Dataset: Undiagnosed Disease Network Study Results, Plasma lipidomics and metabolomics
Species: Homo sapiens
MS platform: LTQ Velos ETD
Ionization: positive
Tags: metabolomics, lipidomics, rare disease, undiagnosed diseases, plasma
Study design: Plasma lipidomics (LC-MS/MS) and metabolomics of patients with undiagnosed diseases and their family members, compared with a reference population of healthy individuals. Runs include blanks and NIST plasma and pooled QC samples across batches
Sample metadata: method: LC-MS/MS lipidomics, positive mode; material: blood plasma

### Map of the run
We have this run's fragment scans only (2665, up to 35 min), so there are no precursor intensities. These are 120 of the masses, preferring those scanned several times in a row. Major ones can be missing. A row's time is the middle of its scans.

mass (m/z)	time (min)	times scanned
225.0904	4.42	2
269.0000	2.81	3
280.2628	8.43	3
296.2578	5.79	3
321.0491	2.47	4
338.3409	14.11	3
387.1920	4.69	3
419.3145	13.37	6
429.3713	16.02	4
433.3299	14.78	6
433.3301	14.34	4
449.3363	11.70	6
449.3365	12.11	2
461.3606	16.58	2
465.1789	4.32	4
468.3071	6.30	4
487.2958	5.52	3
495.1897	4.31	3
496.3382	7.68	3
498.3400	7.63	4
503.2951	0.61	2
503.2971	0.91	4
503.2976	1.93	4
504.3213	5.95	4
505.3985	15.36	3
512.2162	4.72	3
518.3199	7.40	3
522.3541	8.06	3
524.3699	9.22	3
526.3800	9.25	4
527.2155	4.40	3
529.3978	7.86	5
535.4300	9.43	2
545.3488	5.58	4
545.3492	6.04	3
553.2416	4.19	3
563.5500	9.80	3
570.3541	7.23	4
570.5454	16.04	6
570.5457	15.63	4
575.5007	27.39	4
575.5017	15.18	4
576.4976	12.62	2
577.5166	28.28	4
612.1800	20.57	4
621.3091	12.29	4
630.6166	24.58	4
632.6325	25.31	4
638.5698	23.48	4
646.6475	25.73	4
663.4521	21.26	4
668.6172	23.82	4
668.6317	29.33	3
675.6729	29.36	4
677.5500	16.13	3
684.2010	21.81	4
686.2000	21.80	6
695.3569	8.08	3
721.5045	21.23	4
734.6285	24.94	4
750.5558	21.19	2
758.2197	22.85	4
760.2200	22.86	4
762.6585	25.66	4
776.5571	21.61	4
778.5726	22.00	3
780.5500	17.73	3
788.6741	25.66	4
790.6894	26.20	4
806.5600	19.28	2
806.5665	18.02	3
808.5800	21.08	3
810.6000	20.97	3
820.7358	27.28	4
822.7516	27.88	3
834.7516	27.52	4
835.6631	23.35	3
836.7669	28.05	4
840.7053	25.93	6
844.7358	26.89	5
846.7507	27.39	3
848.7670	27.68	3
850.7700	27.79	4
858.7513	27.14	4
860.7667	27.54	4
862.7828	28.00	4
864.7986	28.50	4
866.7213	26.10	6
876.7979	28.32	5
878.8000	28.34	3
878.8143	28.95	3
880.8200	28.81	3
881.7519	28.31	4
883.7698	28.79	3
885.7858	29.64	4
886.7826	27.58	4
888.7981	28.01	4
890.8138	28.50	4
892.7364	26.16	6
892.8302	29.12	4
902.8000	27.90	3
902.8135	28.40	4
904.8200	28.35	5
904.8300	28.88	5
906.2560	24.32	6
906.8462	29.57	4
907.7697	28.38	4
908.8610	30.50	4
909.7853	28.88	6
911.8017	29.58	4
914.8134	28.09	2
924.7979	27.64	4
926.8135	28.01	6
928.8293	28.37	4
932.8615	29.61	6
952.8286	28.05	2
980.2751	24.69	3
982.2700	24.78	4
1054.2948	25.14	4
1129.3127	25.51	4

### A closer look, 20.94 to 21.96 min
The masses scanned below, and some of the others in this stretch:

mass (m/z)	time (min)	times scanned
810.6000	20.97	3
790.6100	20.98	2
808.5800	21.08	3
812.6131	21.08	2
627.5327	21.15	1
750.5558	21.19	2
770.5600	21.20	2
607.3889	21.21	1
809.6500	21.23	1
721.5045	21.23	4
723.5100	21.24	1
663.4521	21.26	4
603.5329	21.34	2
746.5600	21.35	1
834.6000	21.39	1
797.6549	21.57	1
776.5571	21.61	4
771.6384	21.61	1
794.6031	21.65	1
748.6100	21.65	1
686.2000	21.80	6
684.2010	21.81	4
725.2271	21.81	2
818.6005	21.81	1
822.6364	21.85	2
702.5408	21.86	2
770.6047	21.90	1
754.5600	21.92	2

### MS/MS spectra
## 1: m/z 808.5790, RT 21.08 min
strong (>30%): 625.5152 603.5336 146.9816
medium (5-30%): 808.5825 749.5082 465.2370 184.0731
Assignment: Ion C44H84NNaO8P+, likely [M+Na]+ of C44H84NO8P; structure open. (p = 0.70). Class: Glycerophospholipids.
Annotated peaks:
- 146.9816 C2H5NaO4P+
- 465.2370 C23H39NaO6P+
- 749.5082 C41H75NaO8P+ (loss of C3H9N)
- 808.5825 precursor

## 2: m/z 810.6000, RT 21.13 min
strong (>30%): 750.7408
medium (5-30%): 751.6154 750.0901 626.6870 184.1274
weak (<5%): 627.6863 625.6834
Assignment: Ion formula probably C46H85NO8P+. This scan alone may not settle the call. Some main peaks are unassigned, so the spectrum may be mixed.

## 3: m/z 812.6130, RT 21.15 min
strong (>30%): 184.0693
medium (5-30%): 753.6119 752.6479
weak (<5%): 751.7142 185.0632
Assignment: The ion is C46H87NO8P+. This scan alone may not settle the call.

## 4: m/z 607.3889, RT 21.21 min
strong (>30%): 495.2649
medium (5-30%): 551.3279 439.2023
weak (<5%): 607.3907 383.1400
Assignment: Ion C38H56O4P+, likely [M+H]+ of C38H55O4P; structure open. (p = 0.88). Class: Organic phosphoric acids and derivatives.
Annotated peaks:
- 439.2023 C26H32O4P+
- 495.2649 C30H40O4P+
- 551.3279 C34H48O4P+ (loss of C4H8)
- 607.3907 precursor
Possible structures for C38H55O4P [M+H]+ (probability):
- CC(C)(C)c1ccc(OP(=O)(Oc2ccc(C(C)(C)C)cc2C(C)(C)C)Oc2ccc(C(C)(C)C)cc2C(C)(C)C)cc1 (in silico), p=0.16
- (2-tert-butylphenyl) bis(2,4-ditert-butylphenyl) phosphate, CC(C)(C)c1ccc(OP(=O)(Oc2ccccc2C(C)(C)C)Oc2ccc(C(C)(C)C)cc2C(C)(C)C)c(C(C)(C)C)c1, p=0.04
- not listed, p=0.80

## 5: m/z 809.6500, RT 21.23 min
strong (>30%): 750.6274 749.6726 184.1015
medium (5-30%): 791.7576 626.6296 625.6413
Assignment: Ion formula probably C47H90N2O6P+. This scan alone may not settle the call. (p = 0.71).
Annotated peaks:
- 750.6274 C46H87O5P+•

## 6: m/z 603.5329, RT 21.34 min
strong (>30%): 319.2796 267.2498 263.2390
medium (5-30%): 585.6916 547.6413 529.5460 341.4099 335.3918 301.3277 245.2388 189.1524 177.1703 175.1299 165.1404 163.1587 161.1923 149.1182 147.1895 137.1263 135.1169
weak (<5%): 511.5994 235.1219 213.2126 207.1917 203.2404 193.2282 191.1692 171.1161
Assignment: Ion formula probably C39H71O4+.

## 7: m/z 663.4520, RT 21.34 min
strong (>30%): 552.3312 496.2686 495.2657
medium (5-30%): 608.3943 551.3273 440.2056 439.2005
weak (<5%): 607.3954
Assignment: [M+H]+ of C42H63O4P, probably Tris(2,4-di-tert-butylphenyl)phosphate, CC(C)(C)c1ccc(OP(=O)(Oc2ccc(C(C)(C)C)cc2C(C)(C)C)Oc2ccc(C(C)(C)C)cc2C(C)(C)C)c(C(C)(C)C)c1.

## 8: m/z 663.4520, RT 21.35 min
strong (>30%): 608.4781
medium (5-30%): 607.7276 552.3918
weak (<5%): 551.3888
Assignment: The ion is C42H64O4P+. This scan alone may not settle the call.

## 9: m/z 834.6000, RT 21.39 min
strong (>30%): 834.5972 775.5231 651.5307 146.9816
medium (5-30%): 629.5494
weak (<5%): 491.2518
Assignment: Ion formula probably C46H86NNaO8P+. (p = 0.59). Class: Glycerophospholipids.
Annotated peaks:
- 146.9816 C2H5NaO4P+
- 775.5231 C43H77NaO8P+ (loss of C3H9N)
- 834.5972 precursor

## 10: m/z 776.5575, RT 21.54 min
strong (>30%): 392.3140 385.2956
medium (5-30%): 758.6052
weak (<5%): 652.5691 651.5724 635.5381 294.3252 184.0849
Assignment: Ion formula probably C45H79NO7P+. This scan alone may not settle the call. (p = 0.82).
Annotated peaks:
- 392.3140 C24H42NO3+
- 651.5724 C44H75O3+

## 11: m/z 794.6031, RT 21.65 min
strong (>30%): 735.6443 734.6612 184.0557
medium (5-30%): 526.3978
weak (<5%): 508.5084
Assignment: Ion formula probably C46H85NO7P+. This scan alone may not settle the call. Some main peaks are unassigned, so the spectrum may be mixed.

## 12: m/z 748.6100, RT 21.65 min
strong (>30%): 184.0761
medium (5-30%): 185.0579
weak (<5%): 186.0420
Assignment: Ion formula probably C42H85NO7P+. The selected precursor is its M+2 isotope peak. (p = 0.67)

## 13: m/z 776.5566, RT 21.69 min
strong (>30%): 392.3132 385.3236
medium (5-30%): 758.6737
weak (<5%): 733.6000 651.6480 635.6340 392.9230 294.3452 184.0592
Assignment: The ion is C45H79NO7P+. This scan alone may not settle the call.

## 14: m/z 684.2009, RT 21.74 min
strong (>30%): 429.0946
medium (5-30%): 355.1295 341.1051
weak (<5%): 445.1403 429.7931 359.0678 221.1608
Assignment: Reads as siloxane background ion. This scan alone may not settle the call. (p = 0.93)

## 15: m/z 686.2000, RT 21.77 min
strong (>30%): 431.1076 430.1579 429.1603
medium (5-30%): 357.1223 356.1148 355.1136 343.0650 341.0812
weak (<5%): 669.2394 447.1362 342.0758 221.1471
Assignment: Reads as siloxane background ion. This scan alone may not settle the call. (p = 0.93)

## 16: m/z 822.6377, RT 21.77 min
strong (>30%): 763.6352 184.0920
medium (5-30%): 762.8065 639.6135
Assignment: Ion formula probably C48H89NO7P+. This scan alone may not settle the call. (p = 0.71).
Annotated peaks:
- 763.6352 C47H88O5P+ (loss of CHNO2)

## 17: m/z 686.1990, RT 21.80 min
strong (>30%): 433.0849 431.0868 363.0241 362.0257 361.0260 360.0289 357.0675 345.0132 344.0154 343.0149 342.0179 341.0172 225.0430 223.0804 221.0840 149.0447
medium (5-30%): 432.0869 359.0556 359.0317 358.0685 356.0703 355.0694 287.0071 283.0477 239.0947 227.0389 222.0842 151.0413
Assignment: Reads as siloxane background ion. (p = 0.95)

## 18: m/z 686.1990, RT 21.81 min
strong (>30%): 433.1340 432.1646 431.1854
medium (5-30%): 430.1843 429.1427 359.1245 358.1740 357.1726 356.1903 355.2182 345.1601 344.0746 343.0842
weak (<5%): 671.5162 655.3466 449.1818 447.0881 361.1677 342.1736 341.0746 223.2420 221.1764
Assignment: Reads as siloxane background ion. This scan alone may not settle the call. (p = 0.93)

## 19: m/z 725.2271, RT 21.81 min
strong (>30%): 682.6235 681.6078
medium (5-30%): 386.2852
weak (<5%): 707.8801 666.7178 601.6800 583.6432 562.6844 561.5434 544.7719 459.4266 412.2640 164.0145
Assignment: Ion formula probably C33H41O18+. This scan alone may not settle the call. Some main peaks are unassigned, so the spectrum may be mixed.

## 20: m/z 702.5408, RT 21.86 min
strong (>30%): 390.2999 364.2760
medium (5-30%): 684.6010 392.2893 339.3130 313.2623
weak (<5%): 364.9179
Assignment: The ion is C39H77NO7P+. (p = 0.94) Class: Glycerophospholipids. This scan alone may not settle the call.

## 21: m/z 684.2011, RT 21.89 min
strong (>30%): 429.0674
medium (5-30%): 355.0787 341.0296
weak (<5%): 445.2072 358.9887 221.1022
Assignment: Reads as siloxane background ion. This scan alone may not settle the call. (p = 0.93)

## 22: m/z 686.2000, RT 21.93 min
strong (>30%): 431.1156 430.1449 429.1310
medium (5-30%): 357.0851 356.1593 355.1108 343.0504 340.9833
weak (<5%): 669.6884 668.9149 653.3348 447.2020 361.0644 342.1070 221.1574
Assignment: Reads as siloxane background ion. This scan alone may not settle the call. (p = 0.93)

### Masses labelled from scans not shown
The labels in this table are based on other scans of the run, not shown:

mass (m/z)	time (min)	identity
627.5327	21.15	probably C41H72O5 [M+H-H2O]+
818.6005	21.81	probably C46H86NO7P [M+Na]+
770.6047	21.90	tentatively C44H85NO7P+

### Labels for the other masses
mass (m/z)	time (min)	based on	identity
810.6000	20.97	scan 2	tentatively C46H85NO8P+ (the spectrum may be mixed)
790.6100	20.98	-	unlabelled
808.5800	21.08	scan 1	probably C44H84NO8P [M+Na]+
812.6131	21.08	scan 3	probably C46H87NO8P+
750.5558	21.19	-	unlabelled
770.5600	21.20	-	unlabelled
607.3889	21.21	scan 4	probably C38H55O4P [M+H]+
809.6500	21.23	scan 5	tentatively C47H90N2O6P+
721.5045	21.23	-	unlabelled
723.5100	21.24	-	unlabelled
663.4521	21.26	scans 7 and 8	likely Tris(2,4-di-tert-butylphenyl)phosphate, C42H63O4P [M+H]+, usually a lab contaminant
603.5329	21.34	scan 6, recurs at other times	tentatively C39H71O4+ (perhaps background, or a peak's tail)
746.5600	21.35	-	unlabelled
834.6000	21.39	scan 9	tentatively C46H86NNaO8P+
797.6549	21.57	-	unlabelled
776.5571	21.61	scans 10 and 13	tentatively C45H79NO7P+
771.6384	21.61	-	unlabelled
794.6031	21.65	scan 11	tentatively C46H85NO7P+ (the spectrum may be mixed)
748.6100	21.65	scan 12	perhaps an isotope peak of C42H85NO7P+
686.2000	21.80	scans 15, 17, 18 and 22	probably a siloxane background ion
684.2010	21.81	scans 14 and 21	probably a siloxane background ion
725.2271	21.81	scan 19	tentatively C33H41O18+ (the spectrum may be mixed)
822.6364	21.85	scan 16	tentatively C48H89NO7P+
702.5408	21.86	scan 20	probably C39H77NO7P+
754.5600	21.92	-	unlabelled